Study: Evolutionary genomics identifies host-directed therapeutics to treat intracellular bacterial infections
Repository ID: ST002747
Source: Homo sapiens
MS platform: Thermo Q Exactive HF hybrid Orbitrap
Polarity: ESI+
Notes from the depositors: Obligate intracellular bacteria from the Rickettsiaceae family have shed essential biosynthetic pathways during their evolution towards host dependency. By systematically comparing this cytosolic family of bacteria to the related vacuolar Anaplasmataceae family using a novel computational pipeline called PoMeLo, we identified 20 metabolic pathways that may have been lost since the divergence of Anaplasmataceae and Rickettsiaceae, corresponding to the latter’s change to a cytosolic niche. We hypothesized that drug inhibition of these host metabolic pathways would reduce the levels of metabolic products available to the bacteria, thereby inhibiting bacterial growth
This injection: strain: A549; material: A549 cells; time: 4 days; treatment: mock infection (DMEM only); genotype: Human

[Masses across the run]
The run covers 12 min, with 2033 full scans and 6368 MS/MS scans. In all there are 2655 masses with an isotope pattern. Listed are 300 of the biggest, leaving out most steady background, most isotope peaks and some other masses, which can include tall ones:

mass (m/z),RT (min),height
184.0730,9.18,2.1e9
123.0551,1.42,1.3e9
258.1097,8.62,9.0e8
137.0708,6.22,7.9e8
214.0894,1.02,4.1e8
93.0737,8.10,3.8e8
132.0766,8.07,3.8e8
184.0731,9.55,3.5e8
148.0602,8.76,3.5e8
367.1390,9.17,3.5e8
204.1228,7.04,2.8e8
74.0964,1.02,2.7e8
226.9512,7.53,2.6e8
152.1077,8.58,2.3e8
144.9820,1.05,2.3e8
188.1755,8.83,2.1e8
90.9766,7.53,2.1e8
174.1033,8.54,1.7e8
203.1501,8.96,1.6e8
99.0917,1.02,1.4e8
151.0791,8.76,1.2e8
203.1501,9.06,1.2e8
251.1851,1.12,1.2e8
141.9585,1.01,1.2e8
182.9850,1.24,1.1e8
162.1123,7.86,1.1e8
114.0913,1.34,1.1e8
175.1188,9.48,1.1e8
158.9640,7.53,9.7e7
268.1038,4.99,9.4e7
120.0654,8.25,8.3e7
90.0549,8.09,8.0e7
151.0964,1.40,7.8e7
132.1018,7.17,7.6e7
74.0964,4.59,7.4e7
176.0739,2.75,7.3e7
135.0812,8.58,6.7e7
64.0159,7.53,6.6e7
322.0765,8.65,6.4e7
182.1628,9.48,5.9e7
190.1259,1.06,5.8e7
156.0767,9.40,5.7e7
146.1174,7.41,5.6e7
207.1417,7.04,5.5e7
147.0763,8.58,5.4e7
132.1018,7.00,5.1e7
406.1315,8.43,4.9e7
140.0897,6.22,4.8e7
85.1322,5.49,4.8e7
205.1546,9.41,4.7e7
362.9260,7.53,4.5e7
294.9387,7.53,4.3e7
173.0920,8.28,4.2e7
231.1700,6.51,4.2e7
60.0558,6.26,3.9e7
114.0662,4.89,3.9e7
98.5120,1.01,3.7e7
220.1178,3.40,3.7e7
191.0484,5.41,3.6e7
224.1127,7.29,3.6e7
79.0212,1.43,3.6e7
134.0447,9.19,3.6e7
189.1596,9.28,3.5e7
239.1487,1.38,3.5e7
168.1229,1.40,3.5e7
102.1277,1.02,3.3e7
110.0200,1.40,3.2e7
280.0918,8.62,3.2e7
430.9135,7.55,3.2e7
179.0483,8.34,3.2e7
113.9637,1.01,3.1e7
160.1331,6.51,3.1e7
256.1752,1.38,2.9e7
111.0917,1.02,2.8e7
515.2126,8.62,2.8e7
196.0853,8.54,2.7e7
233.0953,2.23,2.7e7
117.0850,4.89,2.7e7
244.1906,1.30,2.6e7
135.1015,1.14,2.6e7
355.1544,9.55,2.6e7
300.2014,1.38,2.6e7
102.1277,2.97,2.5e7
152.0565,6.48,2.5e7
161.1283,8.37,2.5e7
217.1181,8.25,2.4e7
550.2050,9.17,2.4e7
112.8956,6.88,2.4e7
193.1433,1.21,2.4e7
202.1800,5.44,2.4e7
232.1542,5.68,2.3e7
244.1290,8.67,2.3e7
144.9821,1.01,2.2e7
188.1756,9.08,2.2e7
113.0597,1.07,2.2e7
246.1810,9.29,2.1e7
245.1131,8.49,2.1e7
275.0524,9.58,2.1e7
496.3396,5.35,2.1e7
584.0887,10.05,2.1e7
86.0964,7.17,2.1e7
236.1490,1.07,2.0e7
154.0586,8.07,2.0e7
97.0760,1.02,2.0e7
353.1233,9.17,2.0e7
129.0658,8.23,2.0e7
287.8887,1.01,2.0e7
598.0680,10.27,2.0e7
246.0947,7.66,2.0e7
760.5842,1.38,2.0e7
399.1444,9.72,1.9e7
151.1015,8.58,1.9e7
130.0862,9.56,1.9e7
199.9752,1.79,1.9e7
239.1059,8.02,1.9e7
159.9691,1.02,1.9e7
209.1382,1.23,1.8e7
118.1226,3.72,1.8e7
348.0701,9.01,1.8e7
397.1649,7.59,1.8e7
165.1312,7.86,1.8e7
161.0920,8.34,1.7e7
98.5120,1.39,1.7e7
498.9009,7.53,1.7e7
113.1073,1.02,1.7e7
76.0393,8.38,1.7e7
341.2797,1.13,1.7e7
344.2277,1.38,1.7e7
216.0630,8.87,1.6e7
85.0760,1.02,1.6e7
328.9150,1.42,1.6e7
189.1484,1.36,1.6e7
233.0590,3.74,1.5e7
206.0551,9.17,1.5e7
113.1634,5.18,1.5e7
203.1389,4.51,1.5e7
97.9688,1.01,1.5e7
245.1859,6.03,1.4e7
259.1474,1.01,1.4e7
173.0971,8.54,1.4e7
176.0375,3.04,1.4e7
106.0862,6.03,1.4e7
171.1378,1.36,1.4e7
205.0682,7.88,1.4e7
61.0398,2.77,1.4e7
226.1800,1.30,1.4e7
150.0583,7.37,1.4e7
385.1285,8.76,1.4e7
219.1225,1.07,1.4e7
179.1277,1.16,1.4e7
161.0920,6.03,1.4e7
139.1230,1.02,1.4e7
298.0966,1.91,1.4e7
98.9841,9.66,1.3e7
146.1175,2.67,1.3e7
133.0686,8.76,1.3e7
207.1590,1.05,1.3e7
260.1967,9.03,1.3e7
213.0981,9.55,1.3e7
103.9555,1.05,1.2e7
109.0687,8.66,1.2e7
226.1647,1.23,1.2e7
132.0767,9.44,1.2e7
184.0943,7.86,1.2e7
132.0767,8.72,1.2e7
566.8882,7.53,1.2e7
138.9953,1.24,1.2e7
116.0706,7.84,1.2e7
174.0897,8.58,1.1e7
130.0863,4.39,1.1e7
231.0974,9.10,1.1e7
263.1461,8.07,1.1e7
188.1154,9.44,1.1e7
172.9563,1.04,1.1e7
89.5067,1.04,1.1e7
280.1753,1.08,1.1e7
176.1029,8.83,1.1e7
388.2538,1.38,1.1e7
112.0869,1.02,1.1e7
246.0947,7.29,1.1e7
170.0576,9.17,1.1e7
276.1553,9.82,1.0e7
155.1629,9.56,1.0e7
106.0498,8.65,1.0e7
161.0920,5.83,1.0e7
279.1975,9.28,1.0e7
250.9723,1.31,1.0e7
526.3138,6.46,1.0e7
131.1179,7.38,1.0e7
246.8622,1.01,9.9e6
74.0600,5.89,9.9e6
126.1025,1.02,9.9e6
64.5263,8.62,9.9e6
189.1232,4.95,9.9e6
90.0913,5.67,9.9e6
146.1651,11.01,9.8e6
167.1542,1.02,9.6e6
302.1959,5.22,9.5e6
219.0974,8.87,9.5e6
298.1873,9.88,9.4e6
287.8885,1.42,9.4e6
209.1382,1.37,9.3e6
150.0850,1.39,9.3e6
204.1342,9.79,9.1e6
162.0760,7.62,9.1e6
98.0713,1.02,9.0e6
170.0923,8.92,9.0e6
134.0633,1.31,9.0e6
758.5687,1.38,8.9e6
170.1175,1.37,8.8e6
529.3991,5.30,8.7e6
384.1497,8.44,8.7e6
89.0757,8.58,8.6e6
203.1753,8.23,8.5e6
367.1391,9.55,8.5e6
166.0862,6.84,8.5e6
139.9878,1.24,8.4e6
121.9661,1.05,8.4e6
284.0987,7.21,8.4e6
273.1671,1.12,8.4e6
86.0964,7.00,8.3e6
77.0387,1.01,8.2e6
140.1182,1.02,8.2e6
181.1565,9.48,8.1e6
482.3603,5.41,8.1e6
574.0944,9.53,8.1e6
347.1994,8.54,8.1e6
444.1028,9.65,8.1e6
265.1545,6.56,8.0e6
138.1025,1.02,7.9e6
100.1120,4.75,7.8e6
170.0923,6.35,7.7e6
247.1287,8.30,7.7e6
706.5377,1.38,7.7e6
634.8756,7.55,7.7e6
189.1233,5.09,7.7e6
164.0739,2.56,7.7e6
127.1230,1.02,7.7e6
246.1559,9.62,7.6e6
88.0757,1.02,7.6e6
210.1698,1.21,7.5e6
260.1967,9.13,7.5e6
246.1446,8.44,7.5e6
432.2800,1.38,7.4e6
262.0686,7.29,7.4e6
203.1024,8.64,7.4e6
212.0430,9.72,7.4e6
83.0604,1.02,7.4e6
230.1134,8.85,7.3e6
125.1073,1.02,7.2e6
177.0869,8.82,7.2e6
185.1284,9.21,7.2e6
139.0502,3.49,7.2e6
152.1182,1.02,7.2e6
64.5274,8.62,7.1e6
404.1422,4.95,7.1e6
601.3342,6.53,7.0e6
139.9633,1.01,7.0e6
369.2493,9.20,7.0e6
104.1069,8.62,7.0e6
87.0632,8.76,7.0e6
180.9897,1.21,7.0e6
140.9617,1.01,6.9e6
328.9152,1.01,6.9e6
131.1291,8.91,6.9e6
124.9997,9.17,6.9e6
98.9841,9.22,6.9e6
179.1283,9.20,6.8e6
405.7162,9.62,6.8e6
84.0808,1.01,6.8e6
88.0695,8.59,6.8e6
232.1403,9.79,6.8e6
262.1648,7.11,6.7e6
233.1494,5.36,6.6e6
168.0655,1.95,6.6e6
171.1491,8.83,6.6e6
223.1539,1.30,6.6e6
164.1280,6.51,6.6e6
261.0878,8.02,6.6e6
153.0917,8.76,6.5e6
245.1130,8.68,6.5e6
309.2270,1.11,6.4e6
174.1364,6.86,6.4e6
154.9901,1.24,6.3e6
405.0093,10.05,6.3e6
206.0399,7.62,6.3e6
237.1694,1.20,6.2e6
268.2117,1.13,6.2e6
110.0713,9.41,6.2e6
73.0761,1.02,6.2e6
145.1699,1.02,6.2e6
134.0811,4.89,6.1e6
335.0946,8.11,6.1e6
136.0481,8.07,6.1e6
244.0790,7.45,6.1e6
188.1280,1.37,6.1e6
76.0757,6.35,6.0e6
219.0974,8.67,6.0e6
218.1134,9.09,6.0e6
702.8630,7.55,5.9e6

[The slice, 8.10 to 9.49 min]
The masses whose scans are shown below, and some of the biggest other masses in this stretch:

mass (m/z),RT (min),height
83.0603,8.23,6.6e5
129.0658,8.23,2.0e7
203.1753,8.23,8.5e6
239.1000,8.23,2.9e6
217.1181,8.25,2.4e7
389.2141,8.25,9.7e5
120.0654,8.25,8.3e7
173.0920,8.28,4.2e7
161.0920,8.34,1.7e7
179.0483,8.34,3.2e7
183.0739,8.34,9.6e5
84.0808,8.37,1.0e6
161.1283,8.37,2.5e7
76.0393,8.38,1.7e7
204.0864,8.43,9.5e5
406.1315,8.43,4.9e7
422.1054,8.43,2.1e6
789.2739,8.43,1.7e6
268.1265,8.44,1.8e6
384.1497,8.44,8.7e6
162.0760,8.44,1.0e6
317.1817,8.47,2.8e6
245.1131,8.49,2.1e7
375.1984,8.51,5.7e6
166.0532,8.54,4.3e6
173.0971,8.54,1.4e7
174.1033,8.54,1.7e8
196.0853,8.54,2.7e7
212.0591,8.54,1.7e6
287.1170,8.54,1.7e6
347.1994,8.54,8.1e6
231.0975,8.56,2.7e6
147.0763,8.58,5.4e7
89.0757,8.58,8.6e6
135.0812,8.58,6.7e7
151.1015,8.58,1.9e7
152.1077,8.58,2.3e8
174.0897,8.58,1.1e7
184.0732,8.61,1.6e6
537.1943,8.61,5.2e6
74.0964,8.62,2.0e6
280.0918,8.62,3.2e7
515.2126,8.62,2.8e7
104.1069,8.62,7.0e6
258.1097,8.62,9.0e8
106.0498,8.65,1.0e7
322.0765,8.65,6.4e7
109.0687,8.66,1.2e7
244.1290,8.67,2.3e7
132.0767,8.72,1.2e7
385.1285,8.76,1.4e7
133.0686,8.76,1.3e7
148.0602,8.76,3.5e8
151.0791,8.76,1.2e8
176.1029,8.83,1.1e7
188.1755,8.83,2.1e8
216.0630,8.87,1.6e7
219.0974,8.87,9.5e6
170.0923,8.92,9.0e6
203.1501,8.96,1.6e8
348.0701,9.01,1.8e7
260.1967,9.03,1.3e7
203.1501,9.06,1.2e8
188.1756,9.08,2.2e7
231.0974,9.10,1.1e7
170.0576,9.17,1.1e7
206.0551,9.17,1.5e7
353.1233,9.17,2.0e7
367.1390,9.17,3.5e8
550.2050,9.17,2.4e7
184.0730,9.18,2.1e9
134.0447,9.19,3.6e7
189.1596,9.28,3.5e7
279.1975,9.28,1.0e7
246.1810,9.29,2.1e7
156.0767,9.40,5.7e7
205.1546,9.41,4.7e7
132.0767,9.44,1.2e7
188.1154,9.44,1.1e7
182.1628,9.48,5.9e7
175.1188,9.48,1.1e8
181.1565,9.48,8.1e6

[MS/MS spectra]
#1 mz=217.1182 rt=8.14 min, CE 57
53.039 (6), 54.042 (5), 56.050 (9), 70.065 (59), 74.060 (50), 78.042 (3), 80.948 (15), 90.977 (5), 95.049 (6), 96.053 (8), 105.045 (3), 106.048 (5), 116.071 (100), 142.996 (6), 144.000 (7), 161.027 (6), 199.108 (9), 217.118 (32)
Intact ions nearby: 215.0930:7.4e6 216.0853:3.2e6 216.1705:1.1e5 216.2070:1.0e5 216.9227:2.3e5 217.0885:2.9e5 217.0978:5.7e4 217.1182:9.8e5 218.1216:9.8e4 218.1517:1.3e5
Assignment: Level 3: C9H16N2O4 | [M+H]+ | H-thr-pro-oh or isomer | CC(O)C(N)C(=O)N1CCCC1C(=O)O. (Organic acids and derivatives / Carboxylic acids and derivatives).
Peak formulas, by exact mass: 56.050 = C3H6N+ loss of C6H11NO4 | 70.065 = C4H8N+ loss of C5H9NO4 | 74.060 = C3H8NO+ loss of C6H9NO3 | 116.071 = C5H10NO2+ loss of C4H7NO2 | 199.108 = C9H15N2O3+ loss of H2O | 217.118 = precursor

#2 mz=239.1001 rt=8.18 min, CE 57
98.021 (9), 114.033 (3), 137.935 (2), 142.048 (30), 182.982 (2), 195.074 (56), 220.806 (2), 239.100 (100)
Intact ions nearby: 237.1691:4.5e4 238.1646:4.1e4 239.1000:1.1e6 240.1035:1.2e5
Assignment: Comes out with scan 1, and the two masses fit one molecule, C9H16N2O4, as [M+H]+ there and [M+Na]+ here. So this ion is probably C9H16N2NaO4+.
Candidates for C9H16N2O4 [M+Na]+, with the chance of each: H-thr-pro-oh, CC(O)C(N)C(=O)N1CCCC1C(=O)O, p=44% | prolylthreonine, CC(O)C(NC(=O)C1CCCN1)C(=O)O, p=7% | not listed, p=49%
Peak formulas, by exact mass: 98.021 = C2H5NNaO2+ loss of C7H11NO2 | 142.048 = C4H9NNaO3+ loss of C5H7NO | 195.074 = C7H12N2NaO3+ loss of C2H4O | 239.100 = precursor

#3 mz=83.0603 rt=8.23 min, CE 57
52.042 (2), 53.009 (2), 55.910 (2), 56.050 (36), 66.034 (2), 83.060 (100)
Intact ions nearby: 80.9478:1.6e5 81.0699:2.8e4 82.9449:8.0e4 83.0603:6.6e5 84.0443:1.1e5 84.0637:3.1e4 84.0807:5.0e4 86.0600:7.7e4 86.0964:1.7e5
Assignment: Ion formula C4H7N2+; adduct and structure open. (p = 1.00).
Peak formulas, by exact mass: 56.050 = C3H6N+ loss of HCN | 66.034 = C4H4N+ loss of NH3 | 83.060 = precursor

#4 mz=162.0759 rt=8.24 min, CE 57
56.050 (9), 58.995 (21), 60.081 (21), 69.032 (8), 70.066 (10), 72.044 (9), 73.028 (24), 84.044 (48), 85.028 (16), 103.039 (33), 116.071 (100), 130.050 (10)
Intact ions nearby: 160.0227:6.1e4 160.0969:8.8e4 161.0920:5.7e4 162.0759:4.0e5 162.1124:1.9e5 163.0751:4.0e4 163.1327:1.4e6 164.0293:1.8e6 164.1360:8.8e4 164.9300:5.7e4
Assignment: Likely formula C6H11NO4 ([M+H]+, ion C6H12NO4+). (p = 0.90).
Peak formulas, by exact mass: 56.050 = C3H6N+ loss of C3H6O4 | 60.081 = C3H10N+ loss of C3H2O4 | 70.066 = C4H8N+ loss of C2H4O4 | 72.044 = C3H6NO+ loss of C3H6O3 | 73.028 = C3H5O2+ loss of C3H7NO2 | 84.044 = C4H6NO+ loss of C2H6O3 | 85.028 = C4H5O2+ loss of C2H7NO2 | 103.039 = C4H7O3+ loss of C2H5NO | 116.071 = C5H10NO2+ loss of CH2O2 | 130.050 = C5H8NO3+ loss of CH4O

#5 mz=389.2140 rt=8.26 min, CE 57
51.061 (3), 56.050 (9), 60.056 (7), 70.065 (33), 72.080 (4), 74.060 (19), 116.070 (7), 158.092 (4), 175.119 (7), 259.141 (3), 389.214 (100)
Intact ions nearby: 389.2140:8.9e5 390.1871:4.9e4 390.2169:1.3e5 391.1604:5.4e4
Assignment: Best ion formula, uncertain: C15H29N6O6+. (p = 0.50).
Candidates for C15H28N6O6 [M+H]+, with the chance of each: aspartylvalylarginine, CC(C)C(NC(=O)C(N)CC(=O)O)C(=O)NC(CCCN=C(N)N)C(=O)O, p=16% | not listed, p=84%
Peak formulas, by exact mass: 56.050 = C3H6N+ | 70.065 = C4H8N+ | 72.080 = C4H10N+ | 74.060 = C3H8NO+ | 116.070 = C5H10NO2+ | 158.092 = C6H12N3O2+ | 175.119 = C6H15N4O2+ | 259.141 = C10H19N4O4+ loss of C5H10N2O2 | 389.214 = precursor

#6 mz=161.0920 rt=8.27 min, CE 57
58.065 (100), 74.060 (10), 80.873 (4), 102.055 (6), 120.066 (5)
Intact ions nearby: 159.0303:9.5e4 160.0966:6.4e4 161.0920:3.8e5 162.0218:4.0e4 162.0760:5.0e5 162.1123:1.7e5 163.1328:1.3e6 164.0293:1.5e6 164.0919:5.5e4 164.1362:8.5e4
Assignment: Ion formula C6H13N2O3+; adduct and structure open. (p = 1.00). Likely class: Carboxylic acids and derivatives.
Peak formulas, by exact mass: 58.065 = C3H8N+ loss of C3H5NO3 | 74.060 = C3H8NO+ loss of C3H5NO2 | 102.055 = C4H8NO2+ loss of C2H5NO | 120.066 = C4H10NO3+ loss of C2H3N

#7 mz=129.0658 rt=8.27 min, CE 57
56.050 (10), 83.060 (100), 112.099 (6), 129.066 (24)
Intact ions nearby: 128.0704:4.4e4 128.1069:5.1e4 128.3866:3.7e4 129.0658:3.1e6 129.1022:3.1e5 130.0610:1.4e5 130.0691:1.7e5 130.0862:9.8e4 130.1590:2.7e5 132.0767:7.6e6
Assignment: Likely formula C5H8N2O2 ([M+H]+, ion C5H9N2O2+). (p = 0.96). Likely class: Carboxylic acids and derivatives.
Candidates for C5H8N2O2 [M+H]+, with the chance of each: 3-methyl-4,5-dihydro-1H-pyrazole-5-carboxylic acid, CC1=NNC(C(=O)O)C1, p=10% | 2-Amino-4-cyanobutanoic acid, N#CCCC(N)C(=O)O, p=6% | 2-methyl-4,5-dihydro-1H-imidazole-5-carboxylic acid, CC1=NCC(C(=O)O)N1, p=5% | 1,4,5,6-tetrahydropyridazine-6-carboxylic acid, O=C(O)C1CCC=NN1, p=4% | not listed, p=75%
Peak formulas, by exact mass: 56.050 = C3H6N+ loss of C2H3NO2 | 83.060 = C4H7N2+ loss of CH2O2 | 129.066 = precursor

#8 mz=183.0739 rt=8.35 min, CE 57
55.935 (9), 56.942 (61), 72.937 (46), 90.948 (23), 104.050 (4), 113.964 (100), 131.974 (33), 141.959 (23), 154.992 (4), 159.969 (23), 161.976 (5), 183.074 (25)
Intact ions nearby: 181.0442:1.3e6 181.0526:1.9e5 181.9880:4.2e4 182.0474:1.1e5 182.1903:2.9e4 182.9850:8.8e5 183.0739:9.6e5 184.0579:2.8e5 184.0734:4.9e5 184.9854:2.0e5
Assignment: Ion formula C6H12N2NaO3+; adduct and structure open. This ion alone may not settle the call. Much of the strong signal is not assigned to this ion.

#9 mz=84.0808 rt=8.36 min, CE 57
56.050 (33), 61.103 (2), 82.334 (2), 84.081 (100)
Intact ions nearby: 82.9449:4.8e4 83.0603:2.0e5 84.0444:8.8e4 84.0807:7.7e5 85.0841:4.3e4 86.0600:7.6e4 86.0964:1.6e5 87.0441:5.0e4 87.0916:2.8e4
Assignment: Ion formula C5H10N+; adduct and structure open. A better scan would help confirm this. (p = 0.98).
Candidates for C5H9N [M+H]+, with the chance of each: Pentanenitrile, CCCCC#N, p=14% | 2-Methylbutyronitrile, CCC(C)C#N, p=6% | not listed, p=80%
Peak formulas, by exact mass: 56.050 = C3H6N+ loss of C2H4 | 84.081 = precursor

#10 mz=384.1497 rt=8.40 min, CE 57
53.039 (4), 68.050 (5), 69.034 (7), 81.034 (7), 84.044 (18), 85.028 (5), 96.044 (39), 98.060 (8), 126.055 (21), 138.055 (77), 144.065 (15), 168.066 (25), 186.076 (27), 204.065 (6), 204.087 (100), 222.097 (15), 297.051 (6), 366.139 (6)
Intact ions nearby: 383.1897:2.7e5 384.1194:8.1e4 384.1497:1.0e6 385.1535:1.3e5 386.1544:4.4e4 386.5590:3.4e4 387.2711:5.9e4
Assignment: C14H25NO11, seen as [M+H]+. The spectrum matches Gal.beta.1-4GlcNAc, CC(=O)NC1C(O)OC(CO)C(OC2OC(CO)C(O)C(O)C2O)C1O (MSI level 2). Isomers are not excluded. Class: Organic oxygen compounds / Organooxygen compounds.
Peak formulas, by exact mass: 53.039 = C4H5+ | 68.050 = C4H6N+ | 69.034 = C4H5O+ | 81.034 = C5H5O+ | 84.044 = C4H6NO+ | 85.028 = C4H5O2+ | 96.044 = C5H6NO+ | 98.060 = C5H8NO+ | 126.055 = C6H8NO2+ | 138.055 = C7H8NO2+ | 144.065 = C6H10NO3+ | 168.066 = C8H10NO3+ | 186.076 = C8H12NO4+ loss of C6H14O7 | 204.087 = C8H14NO5+ loss of C6H12O6 | 222.097 = C8H16NO6+ loss of C6H10O5 | 366.139 = C14H24NO10+ loss of H2O

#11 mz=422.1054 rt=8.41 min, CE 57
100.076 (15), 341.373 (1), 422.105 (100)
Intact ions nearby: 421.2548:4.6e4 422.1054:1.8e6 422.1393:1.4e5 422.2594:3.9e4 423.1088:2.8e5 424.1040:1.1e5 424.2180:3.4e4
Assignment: Comes out with scan 10, and together they fit one molecule, C14H25NO11, as [M+H]+ there and [M+K]+ here. [M+K]+ of C14H25NO11: Gal.beta.1-4GlcNAc, CC(=O)NC1C(O)OC(CO)C(OC2OC(CO)C(O)C(O)C2O)C1O, or an isomer much like it. (p = 0.92). Likely class: Organooxygen compounds. This ion alone may not settle the call.
Peak formulas, by exact mass: 100.076 = C5H10NO+ | 422.105 = precursor

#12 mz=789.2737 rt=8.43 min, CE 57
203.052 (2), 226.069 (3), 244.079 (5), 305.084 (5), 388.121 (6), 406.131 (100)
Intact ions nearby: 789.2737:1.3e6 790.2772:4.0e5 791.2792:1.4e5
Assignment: Elutes with scan 10, and the two masses fit one molecule, C14H25NO11, as [M+H]+ there and [2M+Na]+ here. That would make the ion C28H50N2NaO22+.
Peak formulas, by exact mass: 244.079 = C8H15NNaO6+ | 388.121 = C14H23NNaO10+ | 406.131 = C14H25NNaO11+

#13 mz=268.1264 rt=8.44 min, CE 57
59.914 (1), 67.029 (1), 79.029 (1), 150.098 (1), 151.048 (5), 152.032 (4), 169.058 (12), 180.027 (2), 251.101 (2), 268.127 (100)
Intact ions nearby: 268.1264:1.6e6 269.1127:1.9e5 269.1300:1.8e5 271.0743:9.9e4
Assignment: Likely formula C10H19N3O4 ([M+Na]+, ion C10H19N3NaO4+). (p = 0.96). Likely class: Carboxylic acids and derivatives.
Candidates for C10H19N3O4 [M+Na]+, with the chance of each: H-Val-Gln-OH, CC(C)C(N)C(=O)NC(CCC(N)=O)C(=O)O, p=29% | Glutaminyl-Valine, CC(C)C(NC(=O)C(N)CCC(N)=O)C(=O)O, p=6% | not listed, p=65%
Peak formulas, by exact mass: 67.029 = C3H3N2+ | 79.029 = C4H3N2+ | 151.048 = C5H8N2NaO2+ loss of C5H11NO2 | 152.032 = C5H7NNaO3+ loss of C5H12N2O | 169.058 = C5H10N2NaO3+ loss of C5H9NO | 180.027 = C6H7NNaO4+ loss of C4H12N2 | 251.101 = C10H16N2NaO4+ loss of NH3 | 268.127 = precursor

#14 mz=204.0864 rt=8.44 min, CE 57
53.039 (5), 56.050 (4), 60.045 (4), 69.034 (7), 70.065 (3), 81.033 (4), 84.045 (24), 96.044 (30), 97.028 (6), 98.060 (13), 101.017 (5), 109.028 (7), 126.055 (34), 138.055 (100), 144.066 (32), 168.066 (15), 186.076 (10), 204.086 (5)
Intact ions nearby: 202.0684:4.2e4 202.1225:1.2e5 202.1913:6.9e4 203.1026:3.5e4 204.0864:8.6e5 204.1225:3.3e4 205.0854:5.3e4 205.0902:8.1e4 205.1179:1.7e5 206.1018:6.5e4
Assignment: Ion formula C8H14NO5+; adduct and structure open. (p = 1.00). Likely class: Organooxygen compounds.
Peak formulas, by exact mass: 53.039 = C4H5+ loss of C4H9NO5 | 69.034 = C4H5O+ loss of C4H9NO4 | 84.045 = C4H6NO+ loss of C4H8O4 | 96.044 = C5H6NO+ loss of C3H8O4 | 97.028 = C5H5O2+ loss of C3H9NO3 | 98.060 = C5H8NO+ loss of C3H6O4 | 109.028 = C6H5O2+ | 126.055 = C6H8NO2+ loss of C2H6O3 | 138.055 = C7H8NO2+ | 144.066 = C6H10NO3+ loss of C2H4O2 | 168.066 = C8H10NO3+ loss of 2 H2O | 186.076 = C8H12NO4+ loss of H2O | 204.086 = precursor

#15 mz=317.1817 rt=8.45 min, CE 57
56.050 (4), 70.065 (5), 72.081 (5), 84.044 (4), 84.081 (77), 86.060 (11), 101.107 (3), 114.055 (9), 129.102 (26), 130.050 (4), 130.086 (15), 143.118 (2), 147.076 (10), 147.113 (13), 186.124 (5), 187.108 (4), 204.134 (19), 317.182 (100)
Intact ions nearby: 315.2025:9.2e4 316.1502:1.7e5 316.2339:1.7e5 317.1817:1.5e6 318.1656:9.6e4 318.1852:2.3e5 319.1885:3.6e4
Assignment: Likely formula C13H24N4O5 ([M+H]+, ion C13H25N4O5+). (p = 0.99). Likely class: Polypeptides.
Candidates for C13H24N4O5 [M+H]+, with the chance of each: CC(=O)NC(C)C(=O)NCC(=O)NC(CCCCN)C(=O)O (in silico), p=20% | not listed, p=80%
Peak formulas, by exact mass: 56.050 = C3H6N+ | 70.065 = C4H8N+ | 72.081 = C4H10N+ | 84.044 = C4H6NO+ | 84.081 = C5H10N+ | 86.060 = C4H8NO+ | 114.055 = C5H8NO2+ | 129.102 = C6H13N2O+ loss of C7H12N2O4 | 130.050 = C5H8NO3+ loss of C8H17N3O2 | 130.086 = C6H12NO2+ loss of C7H13N3O3 | 147.076 = C5H11N2O3+ loss of C8H14N2O2 | 147.113 = C6H15N2O2+ loss of C7H10N2O3 | 186.124 = C8H16N3O2+ loss of C5H9NO3 | 187.108 = C8H15N2O3+ loss of C5H10N2O2 | 204.134 = C8H18N3O3+ loss of C5H7NO2 | 317.182 = precursor

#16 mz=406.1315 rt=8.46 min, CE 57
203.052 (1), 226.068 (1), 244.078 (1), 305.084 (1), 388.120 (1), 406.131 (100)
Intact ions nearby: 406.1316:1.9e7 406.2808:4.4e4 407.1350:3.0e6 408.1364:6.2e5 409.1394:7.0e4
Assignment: Elutes with scan 10, and together they fit one molecule, C14H25NO11, as [M+H]+ there and [M+Na]+ here. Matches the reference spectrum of Gal.beta.1-4GlcNAc. Formula C14H25NO11, ion [M+Na]+, structure CC(=O)NC1C(O)OC(CO)C(OC2OC(CO)C(O)C(O)C2O)C1O. The isomer Glycan Lacto-N-biose (CC(=O)NC1C(O)OC(CO)C(O)C1OC1OC(CO)C(O)C(O)C1O) fits about as well. Belongs to Organic oxygen compounds > Organooxygen compounds.
Peak formulas, by exact mass: 203.052 = C6H12NaO6+ | 226.068 = C8H13NNaO5+ loss of C6H12O6 | 244.078 = C8H15NNaO6+ loss of C6H10O5 | 305.084 = C10H18NaO9+ loss of C4H7NO2 | 388.120 = C14H23NNaO10+ loss of H2O | 406.131 = precursor

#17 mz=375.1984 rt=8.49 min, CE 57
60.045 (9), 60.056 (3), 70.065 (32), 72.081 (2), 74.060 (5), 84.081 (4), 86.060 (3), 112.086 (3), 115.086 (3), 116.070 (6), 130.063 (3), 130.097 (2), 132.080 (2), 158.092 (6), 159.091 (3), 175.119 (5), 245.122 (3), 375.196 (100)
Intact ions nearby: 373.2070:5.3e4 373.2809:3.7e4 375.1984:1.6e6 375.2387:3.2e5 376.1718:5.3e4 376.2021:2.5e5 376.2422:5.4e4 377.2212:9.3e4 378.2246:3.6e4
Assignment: Ranked ion formulas (unconfirmed): C14H27N6O6+, score 0.85. If right, neutral C14H26N6O6, [M+H]+. Assuming C14H27N6O6+: assigned ions: 175.119 C6H15N4O2+, 159.091 C10H11N2+, 158.092 C6H12N3O2+, 132.080 C9H10N+, 116.070 C5H10NO2+, 115.086 C5H11N2O+, 112.086 C5H10N3+, 86.060 C4H8NO+, 84.081 C5H10N+, 74.060 C3H8NO+, 72.081 C4H10N+, 70.065 C4H8N+, 60.045 C2H6NO+. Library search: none.

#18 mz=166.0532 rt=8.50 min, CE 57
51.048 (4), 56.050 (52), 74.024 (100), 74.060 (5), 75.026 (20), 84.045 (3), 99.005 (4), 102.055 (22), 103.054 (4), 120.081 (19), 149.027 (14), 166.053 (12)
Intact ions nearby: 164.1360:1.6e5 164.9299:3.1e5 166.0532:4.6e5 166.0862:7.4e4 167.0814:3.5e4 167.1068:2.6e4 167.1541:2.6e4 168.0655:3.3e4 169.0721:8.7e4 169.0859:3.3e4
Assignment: Putatively Methionine sulfoxide (C5H11NO3S, [M+H]+): CS(=O)CCC(N)C(=O)O. (Organic acids and derivatives > Carboxylic acids and derivatives).
Peak formulas, by exact mass: 56.050 = C3H6N+ loss of C2H6O3S | 74.024 = C2H4NO2+ loss of C3H8OS | 74.060 = C3H8NO+ loss of C2H4O2S | 84.045 = C4H6NO+ | 102.055 = C4H8NO2+ (piece *CCC(N)C(=O)O) | 149.027 = C5H9O3S+ loss of NH3 | 166.053 = precursor

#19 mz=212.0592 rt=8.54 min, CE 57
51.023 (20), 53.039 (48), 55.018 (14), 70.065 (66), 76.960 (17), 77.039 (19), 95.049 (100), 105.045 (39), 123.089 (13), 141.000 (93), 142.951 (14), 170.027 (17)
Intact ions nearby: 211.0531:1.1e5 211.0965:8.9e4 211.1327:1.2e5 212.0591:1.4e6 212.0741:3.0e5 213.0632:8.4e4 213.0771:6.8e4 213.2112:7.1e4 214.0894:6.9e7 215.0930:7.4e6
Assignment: Low-mass fragments fit 105.045 C6H5N2+, 95.049 C6H7O+, 77.039 C6H5+, 70.065 C4H8N+, 55.018 C3H3O+, 53.039 C4H5+, 51.023 C4H3+. Ranked ion formulas (unconfirmed): C6H14NO5S+, score 0.43. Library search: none.

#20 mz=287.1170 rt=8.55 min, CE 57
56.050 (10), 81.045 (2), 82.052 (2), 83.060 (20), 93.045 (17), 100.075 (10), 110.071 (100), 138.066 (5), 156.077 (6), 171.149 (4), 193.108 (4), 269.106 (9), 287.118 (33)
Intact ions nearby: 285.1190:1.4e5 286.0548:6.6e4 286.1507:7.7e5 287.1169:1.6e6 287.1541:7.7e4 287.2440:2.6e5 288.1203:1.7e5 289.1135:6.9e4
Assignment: Likely formula C11H18N4O3S ([M+H]+, ion C11H19N4O3S+). (p = 0.97). Likely class: Carboxylic acids and derivatives.
Peak formulas, by exact mass: 56.050 = C3H6N+ | 83.060 = C4H7N2+ | 93.045 = C5H5N2+ loss of C6H14N2O3S | 100.075 = C5H10NO+ loss of C6H9N3O2S | 110.071 = C5H8N3+ loss of C6H11NO3S | 138.066 = C6H8N3O+ loss of C5H11NO2S | 156.077 = C6H10N3O2+ loss of C5H9NOS | 193.108 = C9H13N4O+ loss of C2H6O2S | 269.106 = C11H17N4O2S+ loss of H2O | 287.118 = precursor

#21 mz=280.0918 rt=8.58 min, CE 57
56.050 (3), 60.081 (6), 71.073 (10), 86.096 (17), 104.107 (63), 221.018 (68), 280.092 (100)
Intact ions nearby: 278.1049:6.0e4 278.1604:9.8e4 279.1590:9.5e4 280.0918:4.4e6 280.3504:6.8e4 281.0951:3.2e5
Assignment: [M+Na]+ of Glycero-3-phosphocholine (C8H20NO6P); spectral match. C[N+](C)(C)CCOP(=O)([O-])OCC(O)CO. Class: Glycerophospholipids.
Peak formulas, by exact mass: 60.081 = C3H10N+ protonated trimethylamine | 86.096 = C5H12N+ loss of C3H8NaO6P | 104.107 = C5H14NO+ choline | 221.018 = C5H11NaO6P+ (piece *CCOP(=O)([O-])OCC(O)CO) | 280.092 = precursor

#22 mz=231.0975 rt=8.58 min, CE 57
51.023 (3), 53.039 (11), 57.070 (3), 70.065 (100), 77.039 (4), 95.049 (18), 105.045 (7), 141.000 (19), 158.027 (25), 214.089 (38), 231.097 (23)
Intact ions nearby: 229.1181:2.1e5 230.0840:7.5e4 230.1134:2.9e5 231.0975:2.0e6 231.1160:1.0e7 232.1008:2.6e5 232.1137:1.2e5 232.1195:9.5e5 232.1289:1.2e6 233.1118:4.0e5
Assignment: Likely formula C9H14N2O5 ([M+H]+, ion C9H15N2O5+). (p = 0.93).
Candidates for C9H14N2O5 [M+H]+, with the chance of each: H-Pro-Asp-OH, O=C(O)CC(NC(=O)C1CCCN1)C(=O)O, p=52% | not listed, p=48%
Peak formulas, by exact mass: 53.039 = C4H5+ loss of C5H10N2O5 | 70.065 = C4H8N+ loss of C5H7NO5 | 77.039 = C6H5+ loss of C3H10N2O5 | 95.049 = C6H7O+ loss of C3H8N2O4 | 105.045 = C6H5N2+ | 231.097 = precursor

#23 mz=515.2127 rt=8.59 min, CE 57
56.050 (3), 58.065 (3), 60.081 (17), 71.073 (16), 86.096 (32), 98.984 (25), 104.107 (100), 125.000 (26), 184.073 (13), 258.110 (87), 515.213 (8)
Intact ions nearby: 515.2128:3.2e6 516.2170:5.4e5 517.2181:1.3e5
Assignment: Elutes with scan 21, and together they fit one molecule, C8H20NO6P, as [M+Na]+ there and [2M+H]+ here. That would make the ion C16H41N2O12P2+.
Peak formulas, by exact mass: 60.081 = C3H10N+ | 86.096 = C5H12N+ | 98.984 = H4O4P+ | 104.107 = C5H14NO+ | 125.000 = C2H6O4P+ | 184.073 = C5H15NO4P+ | 258.110 = C8H21NO6P+ | 515.213 = precursor

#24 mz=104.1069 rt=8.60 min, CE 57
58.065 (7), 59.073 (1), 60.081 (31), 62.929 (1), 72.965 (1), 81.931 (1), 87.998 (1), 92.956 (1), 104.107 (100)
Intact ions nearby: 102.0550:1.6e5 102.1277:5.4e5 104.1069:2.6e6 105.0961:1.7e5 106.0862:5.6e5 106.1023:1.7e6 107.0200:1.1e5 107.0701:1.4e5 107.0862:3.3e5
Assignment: Elutes with scan 21, whose fragments include this mass, so it may be a piece broken off in the ion source. Without that clue: Ion formula C5H14NO+; adduct and structure open. (p = 1.00). Likely class: Organonitrogen compounds. Possibly formed in the source.
Peak formulas, by exact mass: 58.065 = C3H8N+ loss of C2H6O | 60.081 = C3H10N+ loss of C2H4O | 104.107 = precursor

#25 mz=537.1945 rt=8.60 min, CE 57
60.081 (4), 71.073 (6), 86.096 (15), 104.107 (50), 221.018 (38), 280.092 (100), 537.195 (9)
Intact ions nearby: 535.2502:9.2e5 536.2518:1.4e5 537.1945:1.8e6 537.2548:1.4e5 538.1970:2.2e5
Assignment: Elutes with scan 21, and the two masses fit one molecule, C8H20NO6P, as [M+Na]+ there and [2M+Na]+ here. So this ion is probably C16H40N2NaO12P2+.
Peak formulas, by exact mass: 86.096 = C5H12N+ | 104.107 = C5H14NO+ | 280.092 = C8H20NNaO6P+ | 537.195 = precursor

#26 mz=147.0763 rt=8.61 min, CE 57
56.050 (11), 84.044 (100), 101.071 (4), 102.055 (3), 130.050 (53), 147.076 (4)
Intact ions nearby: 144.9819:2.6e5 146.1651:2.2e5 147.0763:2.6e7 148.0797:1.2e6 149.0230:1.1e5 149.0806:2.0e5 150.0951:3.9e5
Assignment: [M+H]+, C5H10N2O3, OC(=O)C(N)CCC(=N)O, Glutamine [level 2]. (Carboxylic acids and derivatives).
Peak formulas, by exact mass: 56.050 = C3H6N+ loss of C2H5NO3 | 84.044 = C4H6NO+ loss of CH5NO2 | 101.071 = C4H9N2O+ loss of CH2O2 | 102.055 = C4H8NO2+ loss of CH3NO | 130.050 = C5H8NO3+ loss of NH3 | 147.076 = precursor

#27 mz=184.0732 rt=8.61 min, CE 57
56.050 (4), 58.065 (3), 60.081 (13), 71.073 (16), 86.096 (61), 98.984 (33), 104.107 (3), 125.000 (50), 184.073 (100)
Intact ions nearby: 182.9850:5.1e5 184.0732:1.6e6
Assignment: Ion formula C5H15NO4P+; adduct and structure open. (p = 1.00).
Peak formulas, by exact mass: 56.050 = C3H6N+ | 58.065 = C3H8N+ loss of C2H7O4P | 60.081 = C3H10N+ loss of C2H5O4P | 86.096 = C5H12N+ loss of H3PO4 | 98.984 = H4O4P+ loss of C5H11N | 104.107 = C5H14NO+ loss of HPO3 | 125.000 = C2H6O4P+ loss of C3H9N | 184.073 = precursor

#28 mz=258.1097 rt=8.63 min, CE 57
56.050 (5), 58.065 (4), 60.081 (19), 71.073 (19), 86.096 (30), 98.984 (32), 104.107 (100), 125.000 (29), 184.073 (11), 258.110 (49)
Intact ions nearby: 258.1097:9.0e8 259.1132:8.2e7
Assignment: Elutes with scan 21, and together they fit one molecule, C8H20NO6P, as [M+Na]+ there and [M+H]+ here. Going by this scan only: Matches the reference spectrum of Glycero-3-phosphocholine. Formula C8H21NO6P, ion [M]+, structure C[N+](C)(C)CCOP(=O)(O)OCC(O)CO. Belongs to Glycerophospholipids.
Peak formulas, by exact mass: 56.050 = C3H6N+ | 58.065 = C3H8N+ | 60.081 = C3H10N+ loss of C5H11O6P | 86.096 = C5H12N+ loss of C3H9O6P | 98.984 = H4O4P+ loss of C8H17NO2 | 104.107 = C5H14NO+ loss of C3H7O5P | 125.000 = C2H6O4P+ loss of C6H15NO2 | 184.073 = C5H15NO4P+ loss of C3H6O2 | 258.110 = precursor

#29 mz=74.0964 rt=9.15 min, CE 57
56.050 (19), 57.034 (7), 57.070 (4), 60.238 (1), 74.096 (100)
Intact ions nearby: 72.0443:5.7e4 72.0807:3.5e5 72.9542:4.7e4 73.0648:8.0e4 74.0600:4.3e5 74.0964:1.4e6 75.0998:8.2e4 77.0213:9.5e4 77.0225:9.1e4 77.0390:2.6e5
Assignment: Best ion formula, uncertain: C4H12N+.

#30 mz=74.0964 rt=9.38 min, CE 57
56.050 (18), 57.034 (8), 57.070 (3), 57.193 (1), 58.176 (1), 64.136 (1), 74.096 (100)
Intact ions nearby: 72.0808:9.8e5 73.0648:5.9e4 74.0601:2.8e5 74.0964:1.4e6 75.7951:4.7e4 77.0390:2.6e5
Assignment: Best ion formula, uncertain: C4H12N+.

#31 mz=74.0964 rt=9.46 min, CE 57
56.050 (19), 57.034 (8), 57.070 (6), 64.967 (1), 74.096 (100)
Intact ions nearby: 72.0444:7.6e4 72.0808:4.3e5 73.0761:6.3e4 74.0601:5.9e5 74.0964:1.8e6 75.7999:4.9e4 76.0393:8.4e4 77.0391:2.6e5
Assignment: Best ion formula, uncertain: C4H12N+.

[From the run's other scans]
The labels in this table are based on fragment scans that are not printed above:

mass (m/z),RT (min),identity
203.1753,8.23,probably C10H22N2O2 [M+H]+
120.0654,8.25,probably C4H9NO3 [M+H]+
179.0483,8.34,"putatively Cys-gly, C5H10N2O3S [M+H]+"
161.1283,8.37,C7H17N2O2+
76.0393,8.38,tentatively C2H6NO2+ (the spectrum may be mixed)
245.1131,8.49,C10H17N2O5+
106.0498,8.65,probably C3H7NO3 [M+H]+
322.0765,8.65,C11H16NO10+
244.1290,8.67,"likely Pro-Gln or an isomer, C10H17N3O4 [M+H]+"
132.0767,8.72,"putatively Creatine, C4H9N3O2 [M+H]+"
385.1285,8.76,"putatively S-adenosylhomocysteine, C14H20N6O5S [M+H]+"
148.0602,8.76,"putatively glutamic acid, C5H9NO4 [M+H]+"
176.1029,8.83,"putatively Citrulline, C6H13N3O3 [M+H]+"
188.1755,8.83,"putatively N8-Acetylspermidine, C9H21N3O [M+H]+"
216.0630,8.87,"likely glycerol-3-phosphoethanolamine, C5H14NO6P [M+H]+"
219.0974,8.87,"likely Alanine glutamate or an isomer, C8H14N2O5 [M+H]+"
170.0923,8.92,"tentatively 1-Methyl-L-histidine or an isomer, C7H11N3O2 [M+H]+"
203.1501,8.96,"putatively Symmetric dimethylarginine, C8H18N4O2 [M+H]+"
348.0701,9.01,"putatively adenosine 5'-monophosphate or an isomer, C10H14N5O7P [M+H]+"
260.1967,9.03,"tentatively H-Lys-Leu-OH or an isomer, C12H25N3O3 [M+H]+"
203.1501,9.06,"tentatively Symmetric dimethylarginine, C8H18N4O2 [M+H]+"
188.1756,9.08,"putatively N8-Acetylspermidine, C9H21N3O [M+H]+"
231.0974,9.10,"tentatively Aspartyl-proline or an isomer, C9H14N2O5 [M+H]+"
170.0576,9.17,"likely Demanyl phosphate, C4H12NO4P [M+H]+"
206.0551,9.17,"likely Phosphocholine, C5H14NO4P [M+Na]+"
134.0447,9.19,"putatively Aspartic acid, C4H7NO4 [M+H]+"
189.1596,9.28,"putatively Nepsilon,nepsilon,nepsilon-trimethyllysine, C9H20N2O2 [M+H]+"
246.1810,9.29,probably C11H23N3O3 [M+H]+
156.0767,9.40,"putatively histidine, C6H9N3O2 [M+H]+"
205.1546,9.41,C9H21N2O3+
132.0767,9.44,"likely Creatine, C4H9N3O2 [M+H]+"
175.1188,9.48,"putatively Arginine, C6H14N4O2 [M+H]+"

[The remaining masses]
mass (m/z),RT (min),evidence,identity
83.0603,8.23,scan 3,C4H7N2+
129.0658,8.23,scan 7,probably C5H8N2O2 [M+H]+
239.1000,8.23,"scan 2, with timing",probably [M+Na]+ of the molecule that gives 217.1181 (tentatively H-thr-pro-oh or an isomer)
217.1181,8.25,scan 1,"tentatively H-thr-pro-oh or an isomer, C9H16N2O4 [M+H]+"
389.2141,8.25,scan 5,tentatively C15H29N6O6+
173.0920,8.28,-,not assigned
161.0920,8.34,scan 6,C6H13N2O3+
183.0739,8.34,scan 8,probably C6H12N2NaO3+ (the spectrum may be mixed)
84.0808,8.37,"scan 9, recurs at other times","probably C5H10N+ (perhaps background, or a peak's tail)"
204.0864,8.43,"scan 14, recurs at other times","C8H14NO5+ (perhaps background, or a peak's tail)"
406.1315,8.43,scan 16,"putatively Gal.beta.1-4GlcNAc or an isomer, C14H25NO11 [M+Na]+"
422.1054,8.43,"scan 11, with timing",probably [M+K]+ of the molecule that gives 406.1315 (putatively Gal.beta.1-4GlcNAc or an isomer)
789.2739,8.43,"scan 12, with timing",probably [2M+Na]+ of the molecule that gives 406.1315 (putatively Gal.beta.1-4GlcNAc or an isomer)
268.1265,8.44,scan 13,probably C10H19N3O4 [M+Na]+
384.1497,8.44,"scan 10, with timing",probably [M+H]+ of the molecule that gives 406.1315 (putatively Gal.beta.1-4GlcNAc or an isomer)
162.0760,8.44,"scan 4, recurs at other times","probably C6H11NO4 [M+H]+ (perhaps background, or a peak's tail)"
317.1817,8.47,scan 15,probably C13H24N4O5 [M+H]+
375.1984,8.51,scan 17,not assigned
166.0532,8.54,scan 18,"putatively Methionine sulfoxide, C5H11NO3S [M+H]+"
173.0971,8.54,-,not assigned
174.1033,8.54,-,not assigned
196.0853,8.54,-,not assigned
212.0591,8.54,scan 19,not assigned
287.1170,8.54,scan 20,probably C11H18N4O3S [M+H]+
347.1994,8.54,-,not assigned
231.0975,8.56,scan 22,probably C9H14N2O5 [M+H]+
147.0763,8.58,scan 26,"putatively Glutamine, C5H10N2O3 [M+H]+"
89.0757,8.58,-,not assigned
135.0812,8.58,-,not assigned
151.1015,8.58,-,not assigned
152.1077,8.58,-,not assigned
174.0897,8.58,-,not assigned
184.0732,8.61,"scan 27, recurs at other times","C5H15NO4P+ (perhaps background, or a peak's tail)"
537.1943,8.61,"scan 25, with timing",probably [2M+Na]+ of the molecule that gives 280.0918 (putatively Glycero-3-phosphocholine)
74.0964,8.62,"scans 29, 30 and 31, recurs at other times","tentatively C4H12N+ (perhaps background, or a peak's tail)"
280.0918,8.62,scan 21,"putatively Glycero-3-phosphocholine, C8H20NO6P [M+Na]+"
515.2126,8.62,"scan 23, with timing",probably [2M+H]+ of the molecule that gives 280.0918 (putatively Glycero-3-phosphocholine)
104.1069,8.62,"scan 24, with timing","C5H14NO+, probably an in-source fragment of the molecule that gives 258.1097 (putatively Glycero-3-phosphocholine)"
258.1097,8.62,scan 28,"putatively Glycero-3-phosphocholine, C8H21NO6P [M]+"
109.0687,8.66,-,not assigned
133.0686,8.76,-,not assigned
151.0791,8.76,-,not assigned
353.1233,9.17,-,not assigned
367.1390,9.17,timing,probably [2M+H]+ of the molecule that gives 206.0551 (likely Phosphocholine)
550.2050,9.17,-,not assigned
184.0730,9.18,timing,probably [M+H]+ of the molecule that gives 206.0551 (likely Phosphocholine)
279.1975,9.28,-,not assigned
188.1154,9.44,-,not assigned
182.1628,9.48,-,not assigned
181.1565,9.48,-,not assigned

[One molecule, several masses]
- At 8.25 min, 2 masses probably come from one molecule, tentatively H-thr-pro-oh or an isomer (C9H16N2O4): 217.1181 [M+H]+ and 239.1000 [M+Na]+.
- At 8.43 min, 4 masses probably come from one molecule, putatively Gal.beta.1-4GlcNAc or an isomer (C14H25NO11): 406.1315 [M+Na]+, 384.1497 [M+H]+, 422.1054 [M+K]+ and 789.2739 [2M+Na]+.
- At 8.62 min, 3 masses probably come from one molecule, putatively Glycero-3-phosphocholine (C8H20NO6P): 280.0918 [M+Na]+, 515.2126 [2M+H]+ and 537.1943 [2M+Na]+.
- At 8.62 min, 2 masses probably come from one molecule, putatively Glycero-3-phosphocholine (C8H21NO6P): 258.1097 [M]+ and 104.1069 fragment.
- At 9.17 min, 3 masses probably come from one molecule, likely Phosphocholine (C5H14NO4P): 206.0551 [M+Na]+, 184.0730 [M+H]+ and 367.1390 [2M+H]+.